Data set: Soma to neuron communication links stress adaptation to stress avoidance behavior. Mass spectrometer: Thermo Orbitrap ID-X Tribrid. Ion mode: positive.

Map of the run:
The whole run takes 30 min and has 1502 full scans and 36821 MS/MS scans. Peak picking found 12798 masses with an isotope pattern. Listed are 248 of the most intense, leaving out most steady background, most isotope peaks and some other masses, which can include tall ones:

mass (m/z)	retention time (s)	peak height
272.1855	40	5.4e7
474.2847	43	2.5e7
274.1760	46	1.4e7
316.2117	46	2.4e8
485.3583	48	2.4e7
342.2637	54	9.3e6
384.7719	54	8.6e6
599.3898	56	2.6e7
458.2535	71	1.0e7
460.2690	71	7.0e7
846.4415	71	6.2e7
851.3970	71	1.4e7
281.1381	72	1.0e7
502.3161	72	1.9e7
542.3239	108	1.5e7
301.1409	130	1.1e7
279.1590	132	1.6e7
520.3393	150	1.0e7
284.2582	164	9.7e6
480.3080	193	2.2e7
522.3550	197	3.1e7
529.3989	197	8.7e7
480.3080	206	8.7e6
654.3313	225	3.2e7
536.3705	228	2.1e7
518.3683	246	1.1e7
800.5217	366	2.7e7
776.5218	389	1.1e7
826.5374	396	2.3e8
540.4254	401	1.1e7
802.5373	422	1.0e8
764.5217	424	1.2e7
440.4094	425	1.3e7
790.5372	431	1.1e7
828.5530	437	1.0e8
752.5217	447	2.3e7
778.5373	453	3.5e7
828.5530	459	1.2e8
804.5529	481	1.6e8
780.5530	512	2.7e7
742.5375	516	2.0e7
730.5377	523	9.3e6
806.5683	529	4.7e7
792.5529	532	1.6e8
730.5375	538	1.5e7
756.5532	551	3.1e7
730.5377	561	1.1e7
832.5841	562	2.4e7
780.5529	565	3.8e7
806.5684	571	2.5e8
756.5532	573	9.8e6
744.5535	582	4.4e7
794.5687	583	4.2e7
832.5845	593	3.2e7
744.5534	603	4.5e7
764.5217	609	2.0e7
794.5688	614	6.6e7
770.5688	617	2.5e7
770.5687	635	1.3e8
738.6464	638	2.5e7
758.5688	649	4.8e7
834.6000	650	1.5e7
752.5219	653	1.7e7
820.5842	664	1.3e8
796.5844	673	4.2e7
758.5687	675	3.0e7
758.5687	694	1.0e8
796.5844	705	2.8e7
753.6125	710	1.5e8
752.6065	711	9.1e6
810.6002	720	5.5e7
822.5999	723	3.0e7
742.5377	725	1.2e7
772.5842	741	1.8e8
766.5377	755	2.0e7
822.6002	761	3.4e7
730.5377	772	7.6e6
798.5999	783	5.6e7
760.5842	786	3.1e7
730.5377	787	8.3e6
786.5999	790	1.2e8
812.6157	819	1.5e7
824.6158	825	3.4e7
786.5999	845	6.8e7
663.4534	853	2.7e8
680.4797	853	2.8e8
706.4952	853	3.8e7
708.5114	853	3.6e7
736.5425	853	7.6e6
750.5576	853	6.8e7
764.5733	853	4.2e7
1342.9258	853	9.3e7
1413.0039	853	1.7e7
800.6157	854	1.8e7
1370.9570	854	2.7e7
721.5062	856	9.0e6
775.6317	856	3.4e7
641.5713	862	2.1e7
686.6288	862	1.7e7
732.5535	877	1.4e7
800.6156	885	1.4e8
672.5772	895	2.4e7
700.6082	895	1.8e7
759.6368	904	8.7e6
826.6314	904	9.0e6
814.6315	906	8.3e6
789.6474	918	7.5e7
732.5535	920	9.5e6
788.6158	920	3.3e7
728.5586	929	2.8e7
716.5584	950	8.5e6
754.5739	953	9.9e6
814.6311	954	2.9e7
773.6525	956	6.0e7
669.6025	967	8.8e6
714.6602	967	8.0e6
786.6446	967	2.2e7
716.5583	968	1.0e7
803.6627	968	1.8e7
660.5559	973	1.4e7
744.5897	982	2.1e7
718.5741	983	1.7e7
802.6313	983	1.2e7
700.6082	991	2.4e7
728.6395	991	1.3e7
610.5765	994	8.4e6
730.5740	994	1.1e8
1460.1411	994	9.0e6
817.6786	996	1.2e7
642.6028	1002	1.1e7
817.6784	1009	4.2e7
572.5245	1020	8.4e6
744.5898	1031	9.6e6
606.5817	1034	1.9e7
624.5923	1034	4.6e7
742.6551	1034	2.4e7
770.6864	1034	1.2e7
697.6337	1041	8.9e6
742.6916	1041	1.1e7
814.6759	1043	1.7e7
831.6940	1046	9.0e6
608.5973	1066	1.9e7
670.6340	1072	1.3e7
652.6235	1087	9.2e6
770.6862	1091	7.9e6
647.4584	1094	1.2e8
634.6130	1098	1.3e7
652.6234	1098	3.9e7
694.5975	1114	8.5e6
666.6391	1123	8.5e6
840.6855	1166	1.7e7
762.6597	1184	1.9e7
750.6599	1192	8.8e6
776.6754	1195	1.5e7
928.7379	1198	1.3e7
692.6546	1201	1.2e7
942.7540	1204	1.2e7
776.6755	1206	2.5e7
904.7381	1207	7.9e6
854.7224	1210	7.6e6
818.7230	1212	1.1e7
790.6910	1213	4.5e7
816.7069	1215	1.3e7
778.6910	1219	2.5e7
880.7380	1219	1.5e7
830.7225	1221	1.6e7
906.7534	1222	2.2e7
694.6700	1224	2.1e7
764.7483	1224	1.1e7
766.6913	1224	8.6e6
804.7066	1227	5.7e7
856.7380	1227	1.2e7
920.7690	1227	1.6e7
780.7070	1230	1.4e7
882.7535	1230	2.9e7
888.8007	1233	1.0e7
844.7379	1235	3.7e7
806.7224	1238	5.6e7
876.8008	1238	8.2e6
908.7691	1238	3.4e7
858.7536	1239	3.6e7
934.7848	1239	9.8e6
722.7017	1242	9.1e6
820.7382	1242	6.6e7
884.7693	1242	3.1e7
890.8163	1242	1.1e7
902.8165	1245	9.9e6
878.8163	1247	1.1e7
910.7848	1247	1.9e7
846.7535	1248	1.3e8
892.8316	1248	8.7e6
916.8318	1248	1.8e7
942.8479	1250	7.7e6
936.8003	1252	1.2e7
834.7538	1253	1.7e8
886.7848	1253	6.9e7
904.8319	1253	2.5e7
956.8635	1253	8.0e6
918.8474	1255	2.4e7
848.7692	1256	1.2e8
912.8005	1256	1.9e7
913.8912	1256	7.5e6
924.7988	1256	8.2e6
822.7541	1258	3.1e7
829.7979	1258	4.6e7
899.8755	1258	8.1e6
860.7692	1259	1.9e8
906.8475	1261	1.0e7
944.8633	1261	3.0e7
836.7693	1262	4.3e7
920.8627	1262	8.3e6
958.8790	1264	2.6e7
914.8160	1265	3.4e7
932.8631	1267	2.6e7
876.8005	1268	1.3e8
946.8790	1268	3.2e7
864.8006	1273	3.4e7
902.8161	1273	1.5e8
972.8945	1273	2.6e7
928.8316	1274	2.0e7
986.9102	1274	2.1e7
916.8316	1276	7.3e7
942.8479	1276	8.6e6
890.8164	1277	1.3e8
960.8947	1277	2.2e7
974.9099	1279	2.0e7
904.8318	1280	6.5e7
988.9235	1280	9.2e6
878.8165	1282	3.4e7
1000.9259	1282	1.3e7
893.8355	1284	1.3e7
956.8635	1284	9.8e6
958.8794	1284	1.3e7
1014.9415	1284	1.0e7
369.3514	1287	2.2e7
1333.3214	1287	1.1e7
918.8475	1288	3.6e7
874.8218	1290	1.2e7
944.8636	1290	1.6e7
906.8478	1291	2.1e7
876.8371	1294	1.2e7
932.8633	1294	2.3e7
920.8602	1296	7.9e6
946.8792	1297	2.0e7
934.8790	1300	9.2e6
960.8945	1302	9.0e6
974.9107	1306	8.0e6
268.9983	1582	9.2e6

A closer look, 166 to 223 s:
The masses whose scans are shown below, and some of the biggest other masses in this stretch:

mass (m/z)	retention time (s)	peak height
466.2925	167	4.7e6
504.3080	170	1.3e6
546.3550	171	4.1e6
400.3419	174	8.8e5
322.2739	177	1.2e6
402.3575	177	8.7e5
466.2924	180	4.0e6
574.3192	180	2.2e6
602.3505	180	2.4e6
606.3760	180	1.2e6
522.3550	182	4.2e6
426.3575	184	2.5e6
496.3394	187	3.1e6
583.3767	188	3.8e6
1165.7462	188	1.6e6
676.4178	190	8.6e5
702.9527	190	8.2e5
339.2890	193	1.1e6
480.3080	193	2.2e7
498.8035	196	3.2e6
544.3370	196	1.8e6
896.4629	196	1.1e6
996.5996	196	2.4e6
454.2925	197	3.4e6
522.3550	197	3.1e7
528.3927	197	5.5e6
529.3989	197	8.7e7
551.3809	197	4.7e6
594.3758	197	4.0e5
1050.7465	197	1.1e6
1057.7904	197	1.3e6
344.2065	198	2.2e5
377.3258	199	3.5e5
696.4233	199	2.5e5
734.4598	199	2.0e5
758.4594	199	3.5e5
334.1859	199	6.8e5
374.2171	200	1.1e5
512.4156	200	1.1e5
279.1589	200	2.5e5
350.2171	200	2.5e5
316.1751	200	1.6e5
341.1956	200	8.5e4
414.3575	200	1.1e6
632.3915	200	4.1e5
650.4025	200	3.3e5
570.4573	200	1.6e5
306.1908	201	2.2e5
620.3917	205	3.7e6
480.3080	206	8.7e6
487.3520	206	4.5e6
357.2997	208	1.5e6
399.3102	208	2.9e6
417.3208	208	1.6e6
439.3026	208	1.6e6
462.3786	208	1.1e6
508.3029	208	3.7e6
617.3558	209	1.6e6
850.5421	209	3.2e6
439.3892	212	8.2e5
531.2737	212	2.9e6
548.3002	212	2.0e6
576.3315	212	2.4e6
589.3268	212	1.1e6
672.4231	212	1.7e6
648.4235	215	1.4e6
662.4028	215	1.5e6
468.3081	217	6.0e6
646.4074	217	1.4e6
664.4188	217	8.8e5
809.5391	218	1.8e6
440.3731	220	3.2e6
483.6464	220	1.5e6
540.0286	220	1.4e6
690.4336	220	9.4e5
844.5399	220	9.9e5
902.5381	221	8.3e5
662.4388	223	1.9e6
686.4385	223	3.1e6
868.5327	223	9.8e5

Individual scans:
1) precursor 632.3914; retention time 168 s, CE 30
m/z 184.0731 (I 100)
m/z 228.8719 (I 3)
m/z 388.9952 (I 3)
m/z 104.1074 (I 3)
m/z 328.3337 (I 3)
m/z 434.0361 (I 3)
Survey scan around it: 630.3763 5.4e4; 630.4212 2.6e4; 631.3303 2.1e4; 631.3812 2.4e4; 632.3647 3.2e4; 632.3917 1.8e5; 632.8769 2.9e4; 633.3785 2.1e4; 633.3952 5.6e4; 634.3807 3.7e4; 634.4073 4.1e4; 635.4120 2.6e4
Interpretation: A weak lead: PS 26:1, C32H60NO10P, [M+H-H2O]+. Confidence 0.69.
Peak assignments: 184.0731 C5H15NO4P+

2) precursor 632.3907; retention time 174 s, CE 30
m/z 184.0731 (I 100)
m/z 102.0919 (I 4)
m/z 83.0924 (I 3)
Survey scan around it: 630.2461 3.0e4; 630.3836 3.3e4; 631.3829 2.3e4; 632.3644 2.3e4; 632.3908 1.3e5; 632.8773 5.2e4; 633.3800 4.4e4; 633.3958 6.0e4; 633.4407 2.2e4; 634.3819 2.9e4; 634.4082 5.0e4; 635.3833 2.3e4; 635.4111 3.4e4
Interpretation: Composition C32H59NO9P+; not identified further. Confidence 0.91. Class: Glycerophospholipids. A better scan would help confirm this.
Peak assignments: 184.0731 C5H15NO4P+

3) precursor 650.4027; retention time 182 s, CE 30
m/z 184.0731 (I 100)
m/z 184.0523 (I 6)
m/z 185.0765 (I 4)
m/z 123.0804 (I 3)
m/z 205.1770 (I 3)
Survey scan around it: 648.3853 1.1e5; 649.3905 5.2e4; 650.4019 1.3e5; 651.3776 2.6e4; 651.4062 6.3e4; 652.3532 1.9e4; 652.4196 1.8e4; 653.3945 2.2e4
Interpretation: Tentative composition C32H61NO10P+. A better scan would help confirm this. Confidence 0.79.
Peak assignments: 184.0731 C5H15NO4P+

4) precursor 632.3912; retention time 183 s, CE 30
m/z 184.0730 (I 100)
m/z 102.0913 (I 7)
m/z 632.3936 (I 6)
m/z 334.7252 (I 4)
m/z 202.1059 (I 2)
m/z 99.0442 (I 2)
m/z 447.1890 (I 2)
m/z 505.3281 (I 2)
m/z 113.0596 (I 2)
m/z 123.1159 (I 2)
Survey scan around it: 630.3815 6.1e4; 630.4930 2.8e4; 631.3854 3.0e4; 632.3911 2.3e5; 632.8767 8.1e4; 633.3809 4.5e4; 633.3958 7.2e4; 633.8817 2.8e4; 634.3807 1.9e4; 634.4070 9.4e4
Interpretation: Composition C32H59NO9P+; not identified further. Confidence 0.91. Class: Glycerophospholipids. A better scan would help confirm this.
Peak assignments: 632.3936 C32H59NO9P+ (precursor); 184.0730 C5H15NO4P+; 102.0913 C5H12NO+

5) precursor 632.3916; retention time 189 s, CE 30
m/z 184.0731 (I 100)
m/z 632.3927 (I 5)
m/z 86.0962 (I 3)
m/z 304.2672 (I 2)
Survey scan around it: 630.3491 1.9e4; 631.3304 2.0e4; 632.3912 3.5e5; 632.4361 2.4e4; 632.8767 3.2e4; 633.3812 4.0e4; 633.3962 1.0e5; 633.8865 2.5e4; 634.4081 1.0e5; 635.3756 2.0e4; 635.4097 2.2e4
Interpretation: Probably PS 26:1, C32H60NO10P, as [M+H-H2O]+. Confidence 0.72.
Peak assignments: 632.3927 C32H59NO9P+ (precursor); 184.0731 C5H15NO4P+

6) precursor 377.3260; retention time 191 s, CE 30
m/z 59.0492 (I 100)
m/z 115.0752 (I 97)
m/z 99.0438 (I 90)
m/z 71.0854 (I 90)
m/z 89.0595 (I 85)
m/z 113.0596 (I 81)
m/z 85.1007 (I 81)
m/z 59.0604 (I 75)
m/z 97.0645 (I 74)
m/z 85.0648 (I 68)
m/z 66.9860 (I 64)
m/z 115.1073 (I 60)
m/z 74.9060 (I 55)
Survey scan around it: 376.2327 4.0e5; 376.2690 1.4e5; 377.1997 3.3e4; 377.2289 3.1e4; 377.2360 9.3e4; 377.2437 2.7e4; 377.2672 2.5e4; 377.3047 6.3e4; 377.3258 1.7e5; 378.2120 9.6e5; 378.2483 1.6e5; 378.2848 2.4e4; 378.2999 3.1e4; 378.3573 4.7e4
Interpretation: Tentative composition C21H45O5+. Confidence 0.70. The spectrum may be mixed.
Peak assignments: 115.0752 C6H11O2+; 113.0596 C6H9O2+; 99.0438 C5H7O2+; 97.0645 C6H9O+; 85.1007 C6H13+; 85.0648 C5H9O+; 71.0854 C5H11+; 59.0492 C3H7O+

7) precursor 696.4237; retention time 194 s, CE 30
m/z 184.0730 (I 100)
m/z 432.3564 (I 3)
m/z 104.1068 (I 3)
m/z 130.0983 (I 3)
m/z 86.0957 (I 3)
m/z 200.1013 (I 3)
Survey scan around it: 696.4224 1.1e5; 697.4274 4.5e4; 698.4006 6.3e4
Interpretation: Tentative composition C37H63NO9P+. This ion alone may not settle the call. Confidence 0.57.
Peak assignments: 184.0730 C5H15NO4P+

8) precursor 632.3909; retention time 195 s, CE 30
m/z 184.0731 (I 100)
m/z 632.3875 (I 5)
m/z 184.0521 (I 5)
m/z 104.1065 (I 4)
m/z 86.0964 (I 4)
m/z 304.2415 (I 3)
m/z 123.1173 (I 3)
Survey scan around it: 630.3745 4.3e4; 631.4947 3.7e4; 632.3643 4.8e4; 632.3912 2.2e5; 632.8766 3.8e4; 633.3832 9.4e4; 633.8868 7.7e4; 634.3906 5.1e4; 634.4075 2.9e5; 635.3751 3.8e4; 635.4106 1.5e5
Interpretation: Composition C32H59NO9P+; not identified further. Confidence 0.93. Class: Glycerophospholipids.
Peak assignments: 632.3875 C32H59NO9P+ (precursor); 184.0731 C5H15NO4P+

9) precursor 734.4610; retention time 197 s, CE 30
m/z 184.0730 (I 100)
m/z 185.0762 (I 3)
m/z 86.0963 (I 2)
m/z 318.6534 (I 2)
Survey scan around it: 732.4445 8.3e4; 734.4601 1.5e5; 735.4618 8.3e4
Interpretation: Tentative composition C37H69NO11P+. Confidence 0.58.
Peak assignments: 184.0730 C5H15NO4P+

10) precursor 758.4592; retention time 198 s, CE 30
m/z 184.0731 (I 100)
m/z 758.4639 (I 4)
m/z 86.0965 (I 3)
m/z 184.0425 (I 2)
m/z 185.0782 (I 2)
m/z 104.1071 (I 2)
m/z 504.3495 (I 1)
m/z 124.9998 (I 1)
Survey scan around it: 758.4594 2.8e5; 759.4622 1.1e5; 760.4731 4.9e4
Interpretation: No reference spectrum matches. Ranked ion formulas (unconfirmed): C44H65NNaO8+ 0.11.

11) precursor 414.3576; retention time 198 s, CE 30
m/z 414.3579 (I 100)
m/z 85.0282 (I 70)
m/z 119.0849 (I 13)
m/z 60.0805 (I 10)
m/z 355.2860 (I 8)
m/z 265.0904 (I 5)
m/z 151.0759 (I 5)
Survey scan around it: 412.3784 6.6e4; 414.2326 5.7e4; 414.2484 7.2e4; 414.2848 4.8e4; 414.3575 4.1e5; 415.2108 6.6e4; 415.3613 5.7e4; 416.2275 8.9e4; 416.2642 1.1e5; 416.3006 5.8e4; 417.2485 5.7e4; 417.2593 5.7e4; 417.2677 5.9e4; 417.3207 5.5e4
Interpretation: Composition C24H48NO4+; not identified further. Confidence 1.00.
Peak assignments: 414.3579 C24H48NO4+ (precursor); 151.0759 C9H11O2+; 119.0849 C9H11+; 85.0282 C4H5O2+; 60.0805 C3H10N+

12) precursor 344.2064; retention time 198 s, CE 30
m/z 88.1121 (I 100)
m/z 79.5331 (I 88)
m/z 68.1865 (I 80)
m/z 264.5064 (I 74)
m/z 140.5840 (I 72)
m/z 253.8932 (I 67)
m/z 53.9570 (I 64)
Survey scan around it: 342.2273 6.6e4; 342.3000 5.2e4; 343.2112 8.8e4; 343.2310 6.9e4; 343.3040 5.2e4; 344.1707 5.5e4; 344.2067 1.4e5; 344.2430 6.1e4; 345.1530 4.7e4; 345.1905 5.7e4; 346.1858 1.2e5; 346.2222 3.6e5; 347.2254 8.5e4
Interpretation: Tentative composition C17H30NO6+. A better scan would help confirm this. Much of the strong signal is not assigned to this ion.

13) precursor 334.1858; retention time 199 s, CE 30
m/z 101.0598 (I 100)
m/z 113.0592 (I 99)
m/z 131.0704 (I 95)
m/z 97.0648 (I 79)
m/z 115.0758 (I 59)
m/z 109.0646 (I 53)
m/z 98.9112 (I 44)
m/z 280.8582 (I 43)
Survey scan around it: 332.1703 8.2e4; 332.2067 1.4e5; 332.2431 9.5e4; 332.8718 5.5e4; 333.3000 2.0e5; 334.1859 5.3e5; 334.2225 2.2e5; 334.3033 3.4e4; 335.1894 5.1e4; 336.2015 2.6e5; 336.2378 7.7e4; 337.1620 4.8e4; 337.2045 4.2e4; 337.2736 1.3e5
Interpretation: Composition C15H28NO7+; not identified further. Confidence 0.97.
Peak assignments: 131.0704 C6H11O3+; 115.0758 C6H11O2+; 113.0592 C6H9O2+; 109.0646 C7H9O+; 101.0598 C5H9O2+; 97.0648 C6H9O+

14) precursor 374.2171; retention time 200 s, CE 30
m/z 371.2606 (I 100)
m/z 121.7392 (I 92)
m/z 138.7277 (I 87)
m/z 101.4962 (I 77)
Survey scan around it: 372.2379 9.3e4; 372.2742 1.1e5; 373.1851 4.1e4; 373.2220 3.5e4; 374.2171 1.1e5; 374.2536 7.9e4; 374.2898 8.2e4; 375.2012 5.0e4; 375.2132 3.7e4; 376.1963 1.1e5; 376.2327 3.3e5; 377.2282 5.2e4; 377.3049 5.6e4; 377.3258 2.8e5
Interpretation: Tentative composition C18H32NO7+. A better scan would help confirm this. Much of the strong signal is not assigned to this ion. The spectrum may be mixed.

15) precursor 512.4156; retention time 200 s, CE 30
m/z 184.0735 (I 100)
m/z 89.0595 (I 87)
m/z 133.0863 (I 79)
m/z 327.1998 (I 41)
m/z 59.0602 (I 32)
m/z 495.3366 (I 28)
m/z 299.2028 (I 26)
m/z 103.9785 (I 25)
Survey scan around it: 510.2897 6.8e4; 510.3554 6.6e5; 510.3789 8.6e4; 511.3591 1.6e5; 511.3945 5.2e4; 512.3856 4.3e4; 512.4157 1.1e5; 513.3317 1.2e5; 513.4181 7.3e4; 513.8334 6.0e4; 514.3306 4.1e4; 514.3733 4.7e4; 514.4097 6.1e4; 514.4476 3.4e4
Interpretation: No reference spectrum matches. Formula: undetermined. By mass alone: 89.0595 C4H9O2+, 59.0602 C2H7N2+. Commonly read as 89.0595 (polyethylene glycol unit), though other structures fit.

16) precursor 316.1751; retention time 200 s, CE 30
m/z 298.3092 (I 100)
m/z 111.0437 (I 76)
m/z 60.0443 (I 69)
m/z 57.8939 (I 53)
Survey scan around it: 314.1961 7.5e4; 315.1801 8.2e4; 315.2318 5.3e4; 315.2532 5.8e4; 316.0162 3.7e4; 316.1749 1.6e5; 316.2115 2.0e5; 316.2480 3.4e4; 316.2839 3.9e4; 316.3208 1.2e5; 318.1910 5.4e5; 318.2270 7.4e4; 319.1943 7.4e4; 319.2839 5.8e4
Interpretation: Composition C15H26NO6+; not identified further. A better scan would help confirm this. The spectrum may be mixed.

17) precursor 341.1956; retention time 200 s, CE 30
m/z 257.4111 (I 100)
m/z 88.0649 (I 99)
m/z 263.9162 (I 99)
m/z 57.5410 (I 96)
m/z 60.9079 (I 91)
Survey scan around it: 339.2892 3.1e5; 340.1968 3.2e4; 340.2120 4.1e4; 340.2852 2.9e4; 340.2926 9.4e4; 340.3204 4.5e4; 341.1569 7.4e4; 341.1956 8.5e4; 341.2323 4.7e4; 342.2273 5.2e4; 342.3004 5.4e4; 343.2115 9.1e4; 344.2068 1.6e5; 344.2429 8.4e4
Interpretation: Tentative composition C18H29O6+. A better scan would help confirm this. Much of the strong signal is not assigned to this ion. The spectrum may be mixed.

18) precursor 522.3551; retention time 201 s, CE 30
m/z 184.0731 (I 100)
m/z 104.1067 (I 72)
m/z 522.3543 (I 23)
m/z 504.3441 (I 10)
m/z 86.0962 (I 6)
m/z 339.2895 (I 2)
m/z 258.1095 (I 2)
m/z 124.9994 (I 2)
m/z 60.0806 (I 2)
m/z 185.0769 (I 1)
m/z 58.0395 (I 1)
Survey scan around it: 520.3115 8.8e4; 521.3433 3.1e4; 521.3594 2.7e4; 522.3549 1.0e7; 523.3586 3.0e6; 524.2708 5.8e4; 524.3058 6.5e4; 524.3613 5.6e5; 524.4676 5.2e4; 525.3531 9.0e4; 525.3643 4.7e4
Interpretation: Lipid: LPC 18:1 (C26H52NO7P, [M+H]+).
Peak assignments: 522.3543 C26H53NO7P+ (precursor); 504.3441 C26H51NO6P+ loss of H2O; 184.0731 C5H15NO4P+; 104.1067 C5H14NO+; 86.0962 C5H12N+

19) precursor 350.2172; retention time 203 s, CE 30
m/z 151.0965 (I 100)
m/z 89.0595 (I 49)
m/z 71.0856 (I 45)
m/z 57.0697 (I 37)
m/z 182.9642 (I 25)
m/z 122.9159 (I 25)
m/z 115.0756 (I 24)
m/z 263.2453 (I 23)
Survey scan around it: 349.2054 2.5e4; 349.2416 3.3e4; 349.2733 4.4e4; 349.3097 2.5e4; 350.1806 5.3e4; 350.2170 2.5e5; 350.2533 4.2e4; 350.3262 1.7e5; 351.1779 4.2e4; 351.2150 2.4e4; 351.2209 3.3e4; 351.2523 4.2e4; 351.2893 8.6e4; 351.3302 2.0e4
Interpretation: Tentative composition C16H32NO7+. Confidence 0.62. The spectrum may be mixed.
Peak assignments: 151.0965 C6H15O4+; 115.0756 C6H11O2+; 89.0595 C4H9O2+; 71.0856 C5H11+; 57.0697 C4H9+

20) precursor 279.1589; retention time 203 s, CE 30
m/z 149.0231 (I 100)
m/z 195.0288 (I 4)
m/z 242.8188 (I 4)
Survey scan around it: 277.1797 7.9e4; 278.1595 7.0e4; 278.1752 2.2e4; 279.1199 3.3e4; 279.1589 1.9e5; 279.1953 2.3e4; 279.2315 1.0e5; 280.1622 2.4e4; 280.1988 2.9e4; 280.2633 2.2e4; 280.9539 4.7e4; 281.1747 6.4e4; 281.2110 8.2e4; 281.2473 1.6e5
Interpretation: Tentative composition C16H23O4+. Confidence 0.89. Class: Benzene and substituted derivatives.
Candidates for C16H22O4 [M+H]+, with the chance of each: Dibutyl phthalate, CCCCOC(=O)c1ccccc1C(=O)OCCCC 0.26; Diisobutyl phthalate, CC(C)COC(=O)c1ccccc1C(=O)OCC(C)C 0.04; Octyl hydrogen phthalate, CCCCCCCCOC(=O)c1ccccc1C(=O)O 0.04; other 0.66
Peak assignments: 149.0231 C8H5O3+

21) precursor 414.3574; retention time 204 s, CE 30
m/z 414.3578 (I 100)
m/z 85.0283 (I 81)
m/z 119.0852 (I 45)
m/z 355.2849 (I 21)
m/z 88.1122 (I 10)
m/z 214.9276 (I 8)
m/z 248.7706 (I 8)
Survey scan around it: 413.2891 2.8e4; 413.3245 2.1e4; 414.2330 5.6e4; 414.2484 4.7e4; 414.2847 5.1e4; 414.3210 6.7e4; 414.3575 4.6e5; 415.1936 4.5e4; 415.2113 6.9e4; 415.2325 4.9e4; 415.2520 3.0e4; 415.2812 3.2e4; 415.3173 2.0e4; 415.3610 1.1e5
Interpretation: Composition C24H48NO4+; not identified further. Confidence 1.00. Class: Fatty Acyls.
Peak assignments: 414.3578 C24H48NO4+ (precursor); 119.0852 C9H11+; 88.1122 C5H14N+; 85.0283 C4H5O2+

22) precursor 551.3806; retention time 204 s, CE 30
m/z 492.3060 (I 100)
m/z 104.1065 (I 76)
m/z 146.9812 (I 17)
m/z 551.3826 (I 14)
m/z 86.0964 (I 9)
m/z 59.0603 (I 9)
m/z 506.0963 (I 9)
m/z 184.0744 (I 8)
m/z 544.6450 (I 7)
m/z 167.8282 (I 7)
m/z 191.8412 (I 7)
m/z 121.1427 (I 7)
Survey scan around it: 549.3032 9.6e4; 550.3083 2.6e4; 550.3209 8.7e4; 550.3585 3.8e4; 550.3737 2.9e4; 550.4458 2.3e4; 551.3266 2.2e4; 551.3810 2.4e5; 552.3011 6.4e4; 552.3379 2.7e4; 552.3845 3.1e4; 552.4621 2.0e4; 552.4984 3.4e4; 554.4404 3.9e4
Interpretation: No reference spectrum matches. Formula: undetermined. Precursor loses C3H9N to 492.3060. By mass alone: 104.1065 C5H14NO+, 86.0964 C5H12N+, 59.0603 C2H7N2+. Commonly read as 104.1065 (choline), though other structures fit.

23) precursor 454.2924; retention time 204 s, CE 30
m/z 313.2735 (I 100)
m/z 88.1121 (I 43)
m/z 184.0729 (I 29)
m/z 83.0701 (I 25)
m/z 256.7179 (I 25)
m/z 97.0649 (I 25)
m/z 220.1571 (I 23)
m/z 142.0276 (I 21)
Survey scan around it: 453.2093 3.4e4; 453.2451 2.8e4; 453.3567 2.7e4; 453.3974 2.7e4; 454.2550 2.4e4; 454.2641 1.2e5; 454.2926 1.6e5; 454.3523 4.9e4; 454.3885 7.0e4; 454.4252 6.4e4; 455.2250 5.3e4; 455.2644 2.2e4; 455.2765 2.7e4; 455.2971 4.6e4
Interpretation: Tentative composition C21H45NO7P+. Confidence 0.69. The spectrum may be mixed.
Peak assignments: 313.2735 C19H37O3+; 184.0729 C5H15NO4P+; 97.0649 C6H9O+; 88.1121 C5H14N+

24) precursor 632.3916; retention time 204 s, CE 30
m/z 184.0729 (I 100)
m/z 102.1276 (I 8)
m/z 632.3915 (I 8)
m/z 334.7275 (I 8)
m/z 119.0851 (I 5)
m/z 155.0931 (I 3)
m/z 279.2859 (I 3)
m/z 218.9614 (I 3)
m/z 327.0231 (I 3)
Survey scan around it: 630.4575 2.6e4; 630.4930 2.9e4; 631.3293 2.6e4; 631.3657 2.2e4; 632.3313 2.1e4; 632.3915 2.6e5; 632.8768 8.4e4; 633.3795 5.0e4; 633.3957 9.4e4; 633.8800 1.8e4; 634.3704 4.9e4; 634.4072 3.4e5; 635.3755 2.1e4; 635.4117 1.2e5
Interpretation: A weak lead: PC 24:3;O, C32H58NO9P, [M+H]+. Confidence 0.52.
Peak assignments: 632.3915 C32H59NO9P+ (precursor); 184.0729 C5H15NO4P+; 119.0851 C9H11+; 102.1276 C6H16N+

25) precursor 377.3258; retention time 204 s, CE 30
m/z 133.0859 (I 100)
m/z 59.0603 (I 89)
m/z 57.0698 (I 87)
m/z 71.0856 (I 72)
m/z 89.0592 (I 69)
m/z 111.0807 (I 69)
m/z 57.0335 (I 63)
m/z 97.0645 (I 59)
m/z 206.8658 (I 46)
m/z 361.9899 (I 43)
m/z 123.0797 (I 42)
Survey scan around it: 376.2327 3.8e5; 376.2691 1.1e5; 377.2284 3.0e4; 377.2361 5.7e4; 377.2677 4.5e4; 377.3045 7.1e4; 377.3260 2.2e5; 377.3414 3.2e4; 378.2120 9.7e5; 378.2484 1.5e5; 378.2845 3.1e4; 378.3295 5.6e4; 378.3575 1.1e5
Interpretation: Likely formula C21H44O5 ([M+H]+, ion C21H45O5+). Confidence 0.95. Class: Organooxygen compounds.
Candidates for C21H44O5 [M+H]+, with the chance of each: 2-[2-[2-(2-tridecoxyethoxy)ethoxy]ethoxy]ethanol, CCCCCCCCCCCCCOCCOCCOCCOCCO 0.44; other 0.56
Peak assignments: 123.0797 C8H11O+; 111.0807 C7H11O+; 97.0645 C6H9O+; 71.0856 C5H11+; 57.0698 C4H9+; 57.0335 C3H5O+

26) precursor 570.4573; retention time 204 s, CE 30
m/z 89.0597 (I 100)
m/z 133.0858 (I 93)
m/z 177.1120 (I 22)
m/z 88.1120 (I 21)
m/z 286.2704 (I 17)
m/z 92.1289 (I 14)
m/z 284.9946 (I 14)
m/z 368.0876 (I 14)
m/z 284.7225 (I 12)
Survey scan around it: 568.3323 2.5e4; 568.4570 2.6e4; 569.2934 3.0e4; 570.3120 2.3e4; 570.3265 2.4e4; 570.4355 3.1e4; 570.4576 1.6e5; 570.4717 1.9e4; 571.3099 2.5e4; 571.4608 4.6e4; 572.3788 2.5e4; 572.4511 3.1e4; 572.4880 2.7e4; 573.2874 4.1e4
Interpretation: Composition C29H64NO9+; not identified further. Confidence 0.97.
Peak assignments: 177.1120 C8H17O4+; 133.0858 C6H13O3+; 89.0597 C4H9O2+

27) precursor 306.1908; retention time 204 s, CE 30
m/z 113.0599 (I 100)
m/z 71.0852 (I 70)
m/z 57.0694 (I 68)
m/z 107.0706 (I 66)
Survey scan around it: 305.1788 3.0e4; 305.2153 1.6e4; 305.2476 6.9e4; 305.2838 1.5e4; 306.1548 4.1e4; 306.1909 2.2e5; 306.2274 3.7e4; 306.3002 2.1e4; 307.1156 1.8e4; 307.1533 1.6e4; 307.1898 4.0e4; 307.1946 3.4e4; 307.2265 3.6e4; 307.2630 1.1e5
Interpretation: Composition C14H28NO6+; not identified further. Confidence 0.93.
Peak assignments: 113.0599 C6H9O2+; 107.0706 C4H11O3+; 71.0852 C5H11+; 57.0694 C4H9+

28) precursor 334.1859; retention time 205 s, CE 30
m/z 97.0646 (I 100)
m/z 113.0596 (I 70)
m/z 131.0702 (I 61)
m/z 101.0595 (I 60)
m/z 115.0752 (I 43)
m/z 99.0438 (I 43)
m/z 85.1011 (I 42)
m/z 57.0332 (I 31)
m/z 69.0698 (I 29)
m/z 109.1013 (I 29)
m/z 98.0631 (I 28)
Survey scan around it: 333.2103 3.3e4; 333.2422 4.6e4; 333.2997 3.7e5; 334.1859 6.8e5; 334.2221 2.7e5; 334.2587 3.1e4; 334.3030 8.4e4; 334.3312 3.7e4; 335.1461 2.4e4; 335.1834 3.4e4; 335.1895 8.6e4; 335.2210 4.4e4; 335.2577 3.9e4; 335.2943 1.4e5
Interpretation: Composition C15H28NO7+; not identified further. Confidence 0.97.
Peak assignments: 131.0702 C6H11O3+; 115.0752 C6H11O2+; 113.0596 C6H9O2+; 109.1013 C8H13+; 101.0595 C5H9O2+; 99.0438 C5H7O2+; 97.0646 C6H9O+; 85.1011 C6H13+; 69.0698 C5H9+; 57.0332 C3H5O+

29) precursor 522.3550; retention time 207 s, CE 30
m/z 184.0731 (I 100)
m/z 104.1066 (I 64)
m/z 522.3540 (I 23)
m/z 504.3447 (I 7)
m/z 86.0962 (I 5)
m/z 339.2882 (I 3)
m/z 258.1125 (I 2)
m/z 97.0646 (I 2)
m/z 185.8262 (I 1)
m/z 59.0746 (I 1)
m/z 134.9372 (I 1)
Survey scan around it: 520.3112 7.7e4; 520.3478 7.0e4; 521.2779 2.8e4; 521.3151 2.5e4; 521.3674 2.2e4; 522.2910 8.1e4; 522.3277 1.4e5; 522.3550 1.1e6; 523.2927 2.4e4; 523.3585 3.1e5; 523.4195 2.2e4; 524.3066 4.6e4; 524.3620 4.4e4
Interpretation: LPC 18:1, C26H52NO7P, [M+H]+; lysophosphatidylcholine by its class-specific fragments.
Peak assignments: 522.3540 C26H53NO7P+ (precursor); 504.3447 C26H51NO6P+ loss of H2O; 184.0731 C5H15NO4P+; 104.1066 C5H14NO+; 86.0962 C5H12N+

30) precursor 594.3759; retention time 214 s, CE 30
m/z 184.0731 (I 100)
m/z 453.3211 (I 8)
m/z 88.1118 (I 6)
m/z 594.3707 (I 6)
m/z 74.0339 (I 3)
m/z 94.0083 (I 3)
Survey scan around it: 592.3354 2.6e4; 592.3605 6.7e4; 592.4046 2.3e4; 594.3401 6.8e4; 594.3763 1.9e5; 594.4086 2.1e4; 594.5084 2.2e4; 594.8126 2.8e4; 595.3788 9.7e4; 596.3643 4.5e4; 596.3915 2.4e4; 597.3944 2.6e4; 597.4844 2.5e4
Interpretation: Composition C29H57NO9P+; not identified further. Confidence 0.92.
Peak assignments: 594.3707 C29H57NO9P+ (precursor); 453.3211 C26H45O6+; 184.0731 C5H15NO4P+; 88.1118 C5H14N+

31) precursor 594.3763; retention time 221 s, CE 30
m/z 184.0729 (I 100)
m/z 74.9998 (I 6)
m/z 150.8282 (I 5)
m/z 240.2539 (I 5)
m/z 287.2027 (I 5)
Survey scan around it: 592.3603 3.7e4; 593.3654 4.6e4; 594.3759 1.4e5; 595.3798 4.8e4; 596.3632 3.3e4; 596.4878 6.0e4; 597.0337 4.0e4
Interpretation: Probably PC 21:1;O, C29H56NO9P, as [M+H]+. Confidence 0.72.
Peak assignments: 184.0729 C5H15NO4P+

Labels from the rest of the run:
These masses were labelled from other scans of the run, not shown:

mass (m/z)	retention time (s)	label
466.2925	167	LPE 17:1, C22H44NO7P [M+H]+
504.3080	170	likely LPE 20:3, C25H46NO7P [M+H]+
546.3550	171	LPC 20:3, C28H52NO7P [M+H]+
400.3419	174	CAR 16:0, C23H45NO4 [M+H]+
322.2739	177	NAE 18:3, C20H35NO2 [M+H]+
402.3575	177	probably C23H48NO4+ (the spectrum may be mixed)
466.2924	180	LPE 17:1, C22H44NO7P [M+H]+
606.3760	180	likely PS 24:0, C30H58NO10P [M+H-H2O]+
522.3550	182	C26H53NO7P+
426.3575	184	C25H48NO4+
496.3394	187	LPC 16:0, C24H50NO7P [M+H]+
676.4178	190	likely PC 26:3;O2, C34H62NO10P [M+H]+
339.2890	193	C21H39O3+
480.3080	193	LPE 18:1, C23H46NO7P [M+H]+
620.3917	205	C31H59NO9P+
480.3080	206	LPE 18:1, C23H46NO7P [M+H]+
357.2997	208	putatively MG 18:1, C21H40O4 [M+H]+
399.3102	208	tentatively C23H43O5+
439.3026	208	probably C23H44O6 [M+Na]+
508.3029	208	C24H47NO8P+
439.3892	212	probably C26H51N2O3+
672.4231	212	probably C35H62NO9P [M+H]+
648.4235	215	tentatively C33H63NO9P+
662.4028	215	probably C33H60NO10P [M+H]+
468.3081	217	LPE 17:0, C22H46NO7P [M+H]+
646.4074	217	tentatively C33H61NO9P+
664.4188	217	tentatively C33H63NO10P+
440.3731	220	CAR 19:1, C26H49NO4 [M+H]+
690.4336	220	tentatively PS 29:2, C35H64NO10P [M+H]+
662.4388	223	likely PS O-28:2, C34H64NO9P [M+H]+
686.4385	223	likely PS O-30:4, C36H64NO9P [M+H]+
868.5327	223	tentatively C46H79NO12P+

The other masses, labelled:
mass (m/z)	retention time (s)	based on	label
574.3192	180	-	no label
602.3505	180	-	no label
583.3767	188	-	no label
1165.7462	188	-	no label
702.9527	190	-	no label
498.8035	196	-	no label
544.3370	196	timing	probably [M+Na]+ of the molecule that gives 522.3550 (LPC 18:1)
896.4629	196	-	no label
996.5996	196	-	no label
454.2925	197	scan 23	tentatively C21H45NO7P+ (the spectrum may be mixed)
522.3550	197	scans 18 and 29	LPC 18:1, C26H52NO7P [M+H]+
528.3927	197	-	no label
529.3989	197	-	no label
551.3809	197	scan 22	no label
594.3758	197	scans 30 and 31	likely PC 21:1;O, C29H56NO9P [M+H]+
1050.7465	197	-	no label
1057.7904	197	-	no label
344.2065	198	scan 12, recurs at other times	tentatively C17H30NO6+ (the spectrum may be mixed) (perhaps background, or a peak's tail)
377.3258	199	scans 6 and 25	probably C21H44O5 [M+H]+
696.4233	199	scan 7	tentatively C37H63NO9P+
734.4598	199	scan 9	tentatively C37H69NO11P+
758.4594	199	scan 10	no label
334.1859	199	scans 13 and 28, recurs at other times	C15H28NO7+ (perhaps background, or a peak's tail)
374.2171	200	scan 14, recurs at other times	tentatively C18H32NO7+ (the spectrum may be mixed) (perhaps background, or a peak's tail)
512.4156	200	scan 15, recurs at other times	no label (perhaps background, or a peak's tail)
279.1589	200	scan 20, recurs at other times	tentatively C16H23O4+ (perhaps background, or a peak's tail)
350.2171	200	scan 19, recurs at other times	tentatively C16H32NO7+ (the spectrum may be mixed) (perhaps background, or a peak's tail)
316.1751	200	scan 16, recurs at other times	probably C15H26NO6+ (the spectrum may be mixed) (perhaps background, or a peak's tail)
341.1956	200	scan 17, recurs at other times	tentatively C18H29O6+ (the spectrum may be mixed) (perhaps background, or a peak's tail)
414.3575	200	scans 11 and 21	C24H48NO4+
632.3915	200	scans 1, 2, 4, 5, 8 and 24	likely PS 26:1, C32H60NO10P [M+H-H2O]+
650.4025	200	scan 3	tentatively C32H61NO10P+
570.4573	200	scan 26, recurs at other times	C29H64NO9+ (perhaps background, or a peak's tail)
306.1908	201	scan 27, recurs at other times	C14H28NO6+ (perhaps background, or a peak's tail)
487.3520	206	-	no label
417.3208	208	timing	probably [M+H]+ of the molecule that gives 439.3026 (C23H44O6)
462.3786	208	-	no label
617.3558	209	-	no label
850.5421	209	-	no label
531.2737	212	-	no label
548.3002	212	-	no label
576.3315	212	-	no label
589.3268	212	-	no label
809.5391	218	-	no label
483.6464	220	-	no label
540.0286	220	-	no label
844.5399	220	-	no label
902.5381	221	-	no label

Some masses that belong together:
- At 197 s, 2 masses probably come from one molecule, LPC 18:1 (C26H52NO7P): 522.3550 [M+H]+ and 544.3370 [M+Na]+.
- At 208 s, 2 masses probably come from one molecule, C23H44O6: 439.3026 [M+Na]+ and 417.3208 [M+H]+.